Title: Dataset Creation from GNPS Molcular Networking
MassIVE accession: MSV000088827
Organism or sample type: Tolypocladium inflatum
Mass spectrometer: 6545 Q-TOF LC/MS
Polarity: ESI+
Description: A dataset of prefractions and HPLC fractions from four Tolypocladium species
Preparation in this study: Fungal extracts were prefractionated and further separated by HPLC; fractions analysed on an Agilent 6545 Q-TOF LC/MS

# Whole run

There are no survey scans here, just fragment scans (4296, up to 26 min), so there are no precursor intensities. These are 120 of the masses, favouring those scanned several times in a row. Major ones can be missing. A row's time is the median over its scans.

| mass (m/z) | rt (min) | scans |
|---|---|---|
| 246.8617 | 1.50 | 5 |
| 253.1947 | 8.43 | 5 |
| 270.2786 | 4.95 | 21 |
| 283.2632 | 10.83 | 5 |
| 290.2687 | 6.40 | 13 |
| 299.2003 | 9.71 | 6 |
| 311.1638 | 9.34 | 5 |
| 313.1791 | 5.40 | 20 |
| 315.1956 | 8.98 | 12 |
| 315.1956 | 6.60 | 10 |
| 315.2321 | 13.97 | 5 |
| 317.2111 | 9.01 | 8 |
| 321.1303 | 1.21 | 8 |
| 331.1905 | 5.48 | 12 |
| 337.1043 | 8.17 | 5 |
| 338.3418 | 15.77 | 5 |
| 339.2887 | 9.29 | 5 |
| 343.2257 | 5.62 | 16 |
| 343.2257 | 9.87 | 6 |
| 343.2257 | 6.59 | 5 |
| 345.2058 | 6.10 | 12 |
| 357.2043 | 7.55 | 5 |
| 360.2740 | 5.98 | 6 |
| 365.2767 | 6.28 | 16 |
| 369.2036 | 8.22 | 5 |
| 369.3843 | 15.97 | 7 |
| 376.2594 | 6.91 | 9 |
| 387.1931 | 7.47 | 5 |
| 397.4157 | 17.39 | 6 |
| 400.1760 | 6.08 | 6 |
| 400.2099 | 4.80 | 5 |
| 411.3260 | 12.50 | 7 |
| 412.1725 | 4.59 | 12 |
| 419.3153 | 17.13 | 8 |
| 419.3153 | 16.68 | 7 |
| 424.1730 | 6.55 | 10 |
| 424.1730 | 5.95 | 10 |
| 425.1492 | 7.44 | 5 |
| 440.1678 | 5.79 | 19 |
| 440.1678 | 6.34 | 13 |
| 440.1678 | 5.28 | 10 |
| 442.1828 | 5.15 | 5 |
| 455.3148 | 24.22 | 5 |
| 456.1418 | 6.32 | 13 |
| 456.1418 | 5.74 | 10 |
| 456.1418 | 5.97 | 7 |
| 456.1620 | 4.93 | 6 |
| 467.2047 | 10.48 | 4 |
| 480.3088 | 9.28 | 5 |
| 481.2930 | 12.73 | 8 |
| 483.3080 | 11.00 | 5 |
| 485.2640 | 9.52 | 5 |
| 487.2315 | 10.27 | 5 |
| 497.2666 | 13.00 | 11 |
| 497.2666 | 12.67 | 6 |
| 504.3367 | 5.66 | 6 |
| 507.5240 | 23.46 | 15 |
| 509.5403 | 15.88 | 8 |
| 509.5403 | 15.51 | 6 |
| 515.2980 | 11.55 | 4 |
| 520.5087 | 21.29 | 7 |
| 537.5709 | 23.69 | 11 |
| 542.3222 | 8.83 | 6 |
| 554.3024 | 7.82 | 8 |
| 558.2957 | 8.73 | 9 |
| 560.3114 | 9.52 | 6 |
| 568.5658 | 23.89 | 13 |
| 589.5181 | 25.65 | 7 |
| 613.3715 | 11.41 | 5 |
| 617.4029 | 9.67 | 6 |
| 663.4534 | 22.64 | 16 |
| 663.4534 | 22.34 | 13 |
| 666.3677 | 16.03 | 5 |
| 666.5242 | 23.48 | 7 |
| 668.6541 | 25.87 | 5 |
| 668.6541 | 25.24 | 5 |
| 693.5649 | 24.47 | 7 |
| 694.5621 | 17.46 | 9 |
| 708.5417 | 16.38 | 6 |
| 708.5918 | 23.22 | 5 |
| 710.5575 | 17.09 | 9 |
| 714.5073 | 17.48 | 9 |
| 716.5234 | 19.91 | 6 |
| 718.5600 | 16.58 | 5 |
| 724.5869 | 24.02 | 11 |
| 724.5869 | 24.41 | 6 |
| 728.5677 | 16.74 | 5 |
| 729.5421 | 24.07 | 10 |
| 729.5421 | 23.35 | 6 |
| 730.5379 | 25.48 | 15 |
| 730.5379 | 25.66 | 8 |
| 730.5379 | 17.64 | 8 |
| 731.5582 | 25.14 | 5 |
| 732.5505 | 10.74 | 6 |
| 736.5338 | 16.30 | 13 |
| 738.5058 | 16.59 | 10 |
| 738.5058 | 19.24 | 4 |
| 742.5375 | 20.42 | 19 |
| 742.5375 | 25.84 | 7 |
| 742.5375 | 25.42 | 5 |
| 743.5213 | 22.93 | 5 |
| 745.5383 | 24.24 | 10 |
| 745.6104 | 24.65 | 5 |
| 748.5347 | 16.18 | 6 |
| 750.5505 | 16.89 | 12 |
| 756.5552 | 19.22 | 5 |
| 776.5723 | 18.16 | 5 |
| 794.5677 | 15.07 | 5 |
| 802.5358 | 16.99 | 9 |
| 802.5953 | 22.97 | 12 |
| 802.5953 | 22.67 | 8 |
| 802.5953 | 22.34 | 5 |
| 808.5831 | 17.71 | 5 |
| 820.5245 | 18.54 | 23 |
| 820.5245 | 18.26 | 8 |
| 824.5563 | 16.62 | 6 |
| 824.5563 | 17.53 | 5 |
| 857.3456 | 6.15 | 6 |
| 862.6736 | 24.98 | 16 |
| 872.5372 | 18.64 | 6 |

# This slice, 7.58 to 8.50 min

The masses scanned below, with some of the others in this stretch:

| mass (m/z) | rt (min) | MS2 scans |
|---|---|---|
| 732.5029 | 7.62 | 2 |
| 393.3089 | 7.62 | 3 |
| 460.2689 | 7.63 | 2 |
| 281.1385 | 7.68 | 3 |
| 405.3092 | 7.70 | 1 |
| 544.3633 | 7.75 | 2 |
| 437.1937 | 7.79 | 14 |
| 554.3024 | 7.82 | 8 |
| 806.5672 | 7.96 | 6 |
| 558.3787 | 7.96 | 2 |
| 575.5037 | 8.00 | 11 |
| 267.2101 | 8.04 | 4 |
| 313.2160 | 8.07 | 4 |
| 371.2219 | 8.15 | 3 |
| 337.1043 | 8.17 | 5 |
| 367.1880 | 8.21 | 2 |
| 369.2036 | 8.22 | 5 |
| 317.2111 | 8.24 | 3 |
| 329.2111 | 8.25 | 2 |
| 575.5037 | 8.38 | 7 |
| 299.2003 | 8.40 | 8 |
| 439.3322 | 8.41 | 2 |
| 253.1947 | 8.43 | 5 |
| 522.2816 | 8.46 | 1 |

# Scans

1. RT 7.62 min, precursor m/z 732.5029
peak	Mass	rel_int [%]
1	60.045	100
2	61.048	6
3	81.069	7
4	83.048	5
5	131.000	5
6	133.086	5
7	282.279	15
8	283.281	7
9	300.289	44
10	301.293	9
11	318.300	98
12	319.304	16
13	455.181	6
Low-mass fragments fit 81.069 C6H9+, 60.045 C2H6NO+.

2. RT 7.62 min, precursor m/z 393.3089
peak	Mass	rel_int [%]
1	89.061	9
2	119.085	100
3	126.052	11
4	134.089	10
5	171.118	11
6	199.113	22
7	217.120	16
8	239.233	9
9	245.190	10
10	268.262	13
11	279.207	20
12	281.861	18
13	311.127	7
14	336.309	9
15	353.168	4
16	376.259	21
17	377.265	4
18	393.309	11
[M+Na]+ of C21H42N2O3; a weak lead is Myristamidopropyl betaine, CCCCCCCCCCCCCC(=O)NCCC[N+](C)(C)CC(=O)[O-] or something close to it. (p = 0.69). Class: Carboxylic acids and derivatives. This scan alone may not settle the call.
Assigned peaks:
  119.085: C9H11+
  126.052: C4H9NNaO2+
  171.118: C13H15+
  393.309: precursor

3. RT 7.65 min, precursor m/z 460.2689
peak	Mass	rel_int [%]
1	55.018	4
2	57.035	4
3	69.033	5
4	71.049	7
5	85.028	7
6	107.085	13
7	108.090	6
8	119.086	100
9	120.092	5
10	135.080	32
Low-mass fragments fit 135.080 C9H11O+, 119.086 C9H11+, 107.085 C8H11+, 71.049 C4H7O+.

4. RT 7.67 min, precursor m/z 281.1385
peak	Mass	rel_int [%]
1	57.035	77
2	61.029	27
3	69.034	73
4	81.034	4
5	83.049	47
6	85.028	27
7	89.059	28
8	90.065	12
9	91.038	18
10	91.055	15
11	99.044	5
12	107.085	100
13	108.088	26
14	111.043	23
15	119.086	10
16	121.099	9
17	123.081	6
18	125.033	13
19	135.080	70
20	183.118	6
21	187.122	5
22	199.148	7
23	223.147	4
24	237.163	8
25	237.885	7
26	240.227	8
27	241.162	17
Ion formula C15H21O5+; adduct and structure open. (p = 1.00).
Assigned peaks:
  61.029: C2H5O2+
  69.034: C4H5O+
  81.034: C5H5O+
  83.049: C5H7O+
  85.028: C4H5O2+
  89.059: C4H9O2+
  91.038: C3H7O3+
  91.055: C7H7+
  99.044: C5H7O2+
  107.085: C8H11+
  119.086: C9H11+
  123.081: C8H11O+
  135.080: C9H11O+
  183.118: C14H15+
Possible structures for C15H22O6 [M+H-H2O]+ (probability):
  Cc1ccc(C2OC(CO)C(O)C(C(O)CO)O2)cc1C (0.18)
  Cc1ccc(C2OCC(O)C(C(O)C(O)CO)O2)cc1C (0.08)
  not listed (0.74)

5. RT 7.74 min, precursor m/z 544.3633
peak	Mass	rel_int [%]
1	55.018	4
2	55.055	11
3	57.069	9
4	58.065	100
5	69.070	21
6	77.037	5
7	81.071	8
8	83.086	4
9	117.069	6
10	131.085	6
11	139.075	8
Tentative composition C32H50NO6+. This scan alone may not settle the call. (p = 0.69).
Assigned peaks:
  55.018: C3H3O+
  55.055: C4H7+
  57.069: C4H9+
  58.065: C3H8N+
  69.070: C5H9+
  83.086: C6H11+
  117.069: C9H9+
  131.085: C10H11+
  139.075: C8H11O2+
Possible structures for C32H49NO6 [M+H]+ (probability):
  CC(C)C(C)C=CC(C)C1CCC2=C3C(O)C4OC45CC(OC(=O)C(C)(C)N)CCC5(C)C3CCC21C(=O)O (0.28)
  not listed (0.72)

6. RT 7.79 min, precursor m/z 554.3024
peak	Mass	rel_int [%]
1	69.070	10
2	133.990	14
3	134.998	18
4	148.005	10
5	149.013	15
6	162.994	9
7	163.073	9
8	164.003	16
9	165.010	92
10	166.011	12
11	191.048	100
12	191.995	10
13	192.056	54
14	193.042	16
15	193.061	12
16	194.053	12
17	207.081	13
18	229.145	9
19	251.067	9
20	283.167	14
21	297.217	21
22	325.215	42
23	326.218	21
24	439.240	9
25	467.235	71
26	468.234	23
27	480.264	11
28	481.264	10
Low-mass fragments fit 69.070 C5H9+.

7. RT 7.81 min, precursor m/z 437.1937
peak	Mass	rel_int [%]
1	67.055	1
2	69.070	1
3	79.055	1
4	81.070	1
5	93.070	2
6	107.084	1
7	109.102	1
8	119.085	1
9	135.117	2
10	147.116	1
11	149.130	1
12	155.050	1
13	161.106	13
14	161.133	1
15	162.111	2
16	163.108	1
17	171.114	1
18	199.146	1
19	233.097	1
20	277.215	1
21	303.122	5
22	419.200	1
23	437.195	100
Tentative composition C24H30NaO6+. This scan alone may not settle the call.

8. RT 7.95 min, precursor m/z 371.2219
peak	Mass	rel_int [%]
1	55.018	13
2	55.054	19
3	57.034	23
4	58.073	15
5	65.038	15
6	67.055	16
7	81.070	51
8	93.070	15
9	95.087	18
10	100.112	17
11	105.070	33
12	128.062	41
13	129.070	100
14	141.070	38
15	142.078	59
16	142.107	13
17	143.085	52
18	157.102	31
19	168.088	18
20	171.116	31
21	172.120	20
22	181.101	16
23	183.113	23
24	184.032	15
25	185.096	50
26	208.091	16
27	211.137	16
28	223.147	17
C23H31O4+; most likely C23H30O4 as [M+H]+. No structure assigned. (p = 0.84).
Assigned peaks:
  55.018: C3H3O+
  55.054: C4H7+
  57.034: C3H5O+
  65.038: C5H5+
  67.055: C5H7+
  81.070: C6H9+
  93.070: C7H9+
  105.070: C8H9+
  128.062: C10H8+•
  129.070: C10H9+
  141.070: C11H9+
  142.078: C11H10+•
  143.085: C11H11+
  157.102: C12H13+
  171.116: C13H15+
  181.101: C14H13+
  185.096: C13H13O+

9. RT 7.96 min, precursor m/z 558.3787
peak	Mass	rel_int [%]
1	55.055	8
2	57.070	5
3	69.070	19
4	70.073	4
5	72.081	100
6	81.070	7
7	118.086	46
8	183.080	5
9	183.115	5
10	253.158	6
Tentative composition C33H52NO6+. (p = 0.83).
Assigned peaks:
  55.055: C4H7+
  57.070: C4H9+
  69.070: C5H9+
  72.081: C4H10N+
  81.070: C6H9+
  118.086: C5H12NO2+
  183.080: C13H11O+
  253.158: C18H21O+

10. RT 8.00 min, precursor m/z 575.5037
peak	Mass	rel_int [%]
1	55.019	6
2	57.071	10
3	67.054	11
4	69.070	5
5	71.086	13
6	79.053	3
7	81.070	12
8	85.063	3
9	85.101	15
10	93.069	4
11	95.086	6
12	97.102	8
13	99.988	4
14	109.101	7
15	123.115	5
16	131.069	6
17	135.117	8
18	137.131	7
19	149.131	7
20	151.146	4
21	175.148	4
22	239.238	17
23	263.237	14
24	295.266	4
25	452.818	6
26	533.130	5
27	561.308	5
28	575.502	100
Ion formula C37H67O4+; adduct and structure open. (p = 0.99).
Assigned peaks:
  55.019: C3H3O+
  67.054: C5H7+
  69.070: C5H9+
  71.086: C5H11+
  81.070: C6H9+
  85.101: C6H13+
  93.069: C7H9+
  95.086: C7H11+
  97.102: C7H13+
  109.101: C8H13+
  135.117: C10H15+
  175.148: C13H19+
  263.237: C18H31O+
  575.502: precursor

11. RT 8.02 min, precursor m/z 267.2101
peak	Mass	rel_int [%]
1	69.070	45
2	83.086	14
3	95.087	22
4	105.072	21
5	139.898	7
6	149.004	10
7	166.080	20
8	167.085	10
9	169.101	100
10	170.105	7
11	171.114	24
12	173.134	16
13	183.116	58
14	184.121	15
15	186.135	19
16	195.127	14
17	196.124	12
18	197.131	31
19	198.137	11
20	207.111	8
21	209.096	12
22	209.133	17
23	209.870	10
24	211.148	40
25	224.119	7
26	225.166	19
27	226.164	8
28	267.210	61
Ion formula C20H27+; adduct and structure open. This scan alone may not settle the call.

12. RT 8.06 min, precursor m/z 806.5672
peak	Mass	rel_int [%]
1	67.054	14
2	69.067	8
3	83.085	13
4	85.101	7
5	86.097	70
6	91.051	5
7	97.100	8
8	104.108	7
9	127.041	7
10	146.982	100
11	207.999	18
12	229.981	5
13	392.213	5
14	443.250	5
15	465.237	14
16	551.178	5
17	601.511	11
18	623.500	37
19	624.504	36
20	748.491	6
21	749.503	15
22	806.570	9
Likely the lipid PC 36:3 (C44H82NO8P, [M+Na]+). (p = 0.75).
Assigned peaks:
  67.054: C5H7+
  83.085: C6H11+
  85.101: C6H13+
  86.097: C5H12N+
  104.108: C5H14NO+
  146.982: C2H5NaO4P+
  465.237: C23H39NaO6P+
  748.491: C40H72NNaO8P+ (C4H10 lost)
  806.570: precursor

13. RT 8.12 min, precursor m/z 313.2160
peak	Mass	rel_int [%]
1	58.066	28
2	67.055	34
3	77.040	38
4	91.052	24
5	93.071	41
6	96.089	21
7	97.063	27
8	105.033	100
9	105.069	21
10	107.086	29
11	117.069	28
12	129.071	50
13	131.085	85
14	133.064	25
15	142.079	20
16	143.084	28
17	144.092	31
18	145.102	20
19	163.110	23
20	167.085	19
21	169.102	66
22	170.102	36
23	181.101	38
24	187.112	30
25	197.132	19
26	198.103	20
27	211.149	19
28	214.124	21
Low-mass fragments fit 131.085 C10H11+, 105.033 C7H5O+. Commonly read as 105.033 (benzoyl), though other structures fit.

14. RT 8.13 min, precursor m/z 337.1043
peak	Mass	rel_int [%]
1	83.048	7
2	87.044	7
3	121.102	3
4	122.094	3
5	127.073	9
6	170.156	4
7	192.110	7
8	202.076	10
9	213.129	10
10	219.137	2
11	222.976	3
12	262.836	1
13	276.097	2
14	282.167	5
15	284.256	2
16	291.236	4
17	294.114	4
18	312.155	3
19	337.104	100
Low-mass fragments fit 121.102 C9H13+, 87.044 C4H7O2+.

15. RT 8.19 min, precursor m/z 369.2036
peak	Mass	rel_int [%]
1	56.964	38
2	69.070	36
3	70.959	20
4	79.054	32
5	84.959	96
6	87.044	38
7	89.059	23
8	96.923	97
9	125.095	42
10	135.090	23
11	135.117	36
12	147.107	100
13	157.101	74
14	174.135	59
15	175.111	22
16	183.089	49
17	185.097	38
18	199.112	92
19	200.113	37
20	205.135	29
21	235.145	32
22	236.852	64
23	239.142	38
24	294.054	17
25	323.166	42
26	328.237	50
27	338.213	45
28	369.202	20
Tentative composition C21H30NaO4+. Much of the strong signal is not assigned to this ion.

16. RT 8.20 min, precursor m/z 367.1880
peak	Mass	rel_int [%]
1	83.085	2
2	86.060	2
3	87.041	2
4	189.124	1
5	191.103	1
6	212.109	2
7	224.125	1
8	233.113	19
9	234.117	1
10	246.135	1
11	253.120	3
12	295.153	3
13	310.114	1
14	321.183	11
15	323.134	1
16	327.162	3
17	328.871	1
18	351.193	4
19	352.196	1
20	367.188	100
Tentative composition C21H28NaO4+.

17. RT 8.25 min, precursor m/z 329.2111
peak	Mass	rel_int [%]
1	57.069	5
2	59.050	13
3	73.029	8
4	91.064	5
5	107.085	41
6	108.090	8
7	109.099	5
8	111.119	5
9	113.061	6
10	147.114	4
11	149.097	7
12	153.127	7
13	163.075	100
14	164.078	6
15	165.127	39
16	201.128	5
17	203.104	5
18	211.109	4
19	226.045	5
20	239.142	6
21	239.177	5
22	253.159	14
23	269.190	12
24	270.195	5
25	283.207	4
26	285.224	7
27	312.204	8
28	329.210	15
Ion formula C21H29O3+; adduct and structure open. (p = 0.99).
Assigned peaks:
  57.069: C4H9+
  59.050: C3H7O+
  73.029: C3H5O2+
  107.085: C8H11+
  149.097: C10H13O+
  153.127: C10H17O+
  163.075: C10H11O2+
  165.127: C11H17O+
  201.128: C14H17O+
  239.142: C17H19O+ (C4H10O2 lost)
  253.159: C18H21O+ (C3H8O2 lost)
  269.190: C19H25O+ (C2H4O2 lost)
  329.210: precursor

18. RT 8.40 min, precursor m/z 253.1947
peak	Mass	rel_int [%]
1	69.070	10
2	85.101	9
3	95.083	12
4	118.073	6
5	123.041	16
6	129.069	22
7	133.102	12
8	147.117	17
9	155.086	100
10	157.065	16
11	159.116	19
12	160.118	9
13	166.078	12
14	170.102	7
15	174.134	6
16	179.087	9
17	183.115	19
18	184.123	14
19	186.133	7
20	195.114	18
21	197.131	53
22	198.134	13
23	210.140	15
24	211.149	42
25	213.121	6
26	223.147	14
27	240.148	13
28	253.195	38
Ion formula C19H25+; adduct and structure open. (p = 1.00).
Assigned peaks:
  69.070: C5H9+
  85.101: C6H13+
  129.069: C10H9+
  133.102: C10H13+
  147.117: C11H15+
  155.086: C12H11+ (C7H14 lost)
  159.116: C12H15+ (C7H10 lost)
  210.140: C16H18+•
  211.149: C16H19+ (C3H6 lost)
  223.147: C17H19+ (C2H6 lost)
  253.195: precursor

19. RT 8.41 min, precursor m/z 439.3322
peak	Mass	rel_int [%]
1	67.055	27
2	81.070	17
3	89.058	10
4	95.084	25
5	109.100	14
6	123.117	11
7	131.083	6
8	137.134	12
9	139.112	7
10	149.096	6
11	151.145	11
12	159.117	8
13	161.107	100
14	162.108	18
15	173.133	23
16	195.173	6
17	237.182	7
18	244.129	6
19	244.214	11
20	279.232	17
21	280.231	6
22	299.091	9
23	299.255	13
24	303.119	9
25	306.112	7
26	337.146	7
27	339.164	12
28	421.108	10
Tentative composition C28H43N2O2+. (p = 0.50).
Assigned peaks:
  67.055: C5H7+
  81.070: C6H9+
  123.117: C9H15+
  139.112: C9H15O+
  149.096: C10H13O+
  159.117: C12H15+
  161.107: C10H13N2+
  173.133: C13H17+
  279.232: C18H31O2+

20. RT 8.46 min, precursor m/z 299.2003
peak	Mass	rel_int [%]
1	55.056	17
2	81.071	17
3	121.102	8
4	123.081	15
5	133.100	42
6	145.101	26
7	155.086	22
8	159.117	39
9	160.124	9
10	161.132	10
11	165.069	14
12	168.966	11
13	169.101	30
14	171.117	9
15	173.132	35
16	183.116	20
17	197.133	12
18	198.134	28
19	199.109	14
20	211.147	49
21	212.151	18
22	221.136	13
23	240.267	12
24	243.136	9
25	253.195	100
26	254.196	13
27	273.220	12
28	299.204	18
Ion formula C20H27O2+; adduct and structure open. (p = 0.97). Class: Prenol lipids.
Assigned peaks:
  81.071: C6H9+
  121.102: C9H13+
  123.081: C8H11O+
  145.101: C11H13+
  155.086: C12H11+
  159.117: C12H15+
  161.132: C12H17+
  169.101: C13H13+
  171.117: C13H15+
  173.132: C13H17+
  183.116: C14H15+
  197.133: C15H17+
  253.195: C19H25+ (CH2O2 lost)
  299.204: precursor

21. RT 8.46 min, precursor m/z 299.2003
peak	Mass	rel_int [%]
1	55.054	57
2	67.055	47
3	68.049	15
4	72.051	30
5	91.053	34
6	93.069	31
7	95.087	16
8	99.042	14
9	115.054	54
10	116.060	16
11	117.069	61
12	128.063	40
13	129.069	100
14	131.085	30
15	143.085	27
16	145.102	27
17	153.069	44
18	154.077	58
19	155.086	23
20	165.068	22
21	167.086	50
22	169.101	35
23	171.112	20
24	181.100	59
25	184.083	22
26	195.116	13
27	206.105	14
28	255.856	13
Ion formula C20H27O2+; adduct and structure open. (p = 0.99).
Assigned peaks:
  55.054: C4H7+
  67.055: C5H7+
  115.054: C9H7+
  117.069: C9H9+
  128.063: C10H8+•
  131.085: C10H11+
  143.085: C11H11+
  145.102: C11H13+
  153.069: C12H9+
  154.077: C12H10+•
  155.086: C12H11+
  167.086: C13H11+
  169.101: C13H13+
  195.116: C15H15+

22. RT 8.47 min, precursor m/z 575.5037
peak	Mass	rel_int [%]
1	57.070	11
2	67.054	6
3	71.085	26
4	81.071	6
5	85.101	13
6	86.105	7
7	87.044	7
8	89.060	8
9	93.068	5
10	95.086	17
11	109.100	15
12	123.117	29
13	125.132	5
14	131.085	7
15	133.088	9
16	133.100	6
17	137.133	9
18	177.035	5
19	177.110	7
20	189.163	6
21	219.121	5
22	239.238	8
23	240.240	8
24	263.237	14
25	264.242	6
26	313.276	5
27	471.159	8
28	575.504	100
C37H67O4+; most likely C37H68O5 as [M+H-H2O]+. No structure assigned. (p = 0.84). Class: Glycerolipids.
Assigned peaks:
  57.070: C4H9+
  67.054: C5H7+
  71.085: C5H11+
  81.071: C6H9+
  85.101: C6H13+
  87.044: C4H7O2+
  95.086: C7H11+
  109.100: C8H13+
  123.117: C9H15+
  125.132: C9H17+
  131.085: C10H11+
  137.133: C10H17+
  189.163: C14H21+
  263.237: C18H31O+
  575.504: precursor

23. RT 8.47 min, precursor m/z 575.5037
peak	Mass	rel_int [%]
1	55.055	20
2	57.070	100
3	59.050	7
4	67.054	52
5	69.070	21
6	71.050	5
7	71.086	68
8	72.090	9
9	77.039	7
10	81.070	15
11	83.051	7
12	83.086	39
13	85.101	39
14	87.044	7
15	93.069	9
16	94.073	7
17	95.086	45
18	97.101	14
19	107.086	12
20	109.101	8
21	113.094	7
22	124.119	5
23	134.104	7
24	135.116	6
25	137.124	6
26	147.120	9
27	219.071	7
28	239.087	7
C37H67O4+; most likely C37H68O5 as [M+H-H2O]+. No structure assigned. (p = 0.88). Class: Glycerolipids.
Assigned peaks:
  55.055: C4H7+
  57.070: C4H9+
  59.050: C3H7O+
  67.054: C5H7+
  69.070: C5H9+
  71.086: C5H11+
  77.039: C6H5+
  81.070: C6H9+
  83.086: C6H11+
  85.101: C6H13+
  87.044: C4H7O2+
  93.069: C7H9+
  95.086: C7H11+
  97.101: C7H13+
  107.086: C8H11+
  109.101: C8H13+
  135.116: C10H15+

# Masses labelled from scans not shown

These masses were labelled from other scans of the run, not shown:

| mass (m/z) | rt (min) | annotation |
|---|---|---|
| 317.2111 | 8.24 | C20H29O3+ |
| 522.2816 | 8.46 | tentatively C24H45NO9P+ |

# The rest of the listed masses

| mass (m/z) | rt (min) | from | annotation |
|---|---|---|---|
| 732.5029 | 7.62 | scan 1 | no label |
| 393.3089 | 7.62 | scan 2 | tentatively Myristamidopropyl betaine or an isomer, C21H42N2O3 [M+Na]+, usually a lab contaminant |
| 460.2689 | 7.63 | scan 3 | no label |
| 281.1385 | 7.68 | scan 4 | C15H21O5+ |
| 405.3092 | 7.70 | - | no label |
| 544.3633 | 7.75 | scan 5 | tentatively C32H50NO6+ |
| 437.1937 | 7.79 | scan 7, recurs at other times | tentatively C24H30NaO6+ (perhaps background, or a peak's tail) |
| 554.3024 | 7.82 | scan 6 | no label |
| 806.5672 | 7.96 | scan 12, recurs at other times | likely PC 36:3, C44H82NO8P [M+Na]+ (perhaps background, or a peak's tail) |
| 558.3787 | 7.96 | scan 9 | tentatively C33H52NO6+ |
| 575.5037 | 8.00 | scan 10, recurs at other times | C37H67O4+ (perhaps background, or a peak's tail) |
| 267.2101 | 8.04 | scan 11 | probably C20H27+ |
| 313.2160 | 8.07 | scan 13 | no label |
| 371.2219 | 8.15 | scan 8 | probably C23H30O4 [M+H]+ |
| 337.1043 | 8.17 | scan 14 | no label |
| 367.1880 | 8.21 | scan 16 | tentatively C21H28NaO4+ |
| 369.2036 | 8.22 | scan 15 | tentatively C21H30NaO4+ (the spectrum may be mixed) |
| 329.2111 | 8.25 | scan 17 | C21H29O3+ |
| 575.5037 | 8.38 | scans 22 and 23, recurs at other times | probably C37H68O5 [M+H-H2O]+ (perhaps background, or a peak's tail) |
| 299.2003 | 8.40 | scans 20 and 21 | C20H27O2+ |
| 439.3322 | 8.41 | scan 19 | tentatively C28H43N2O2+ |
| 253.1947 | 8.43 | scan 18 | C19H25+ |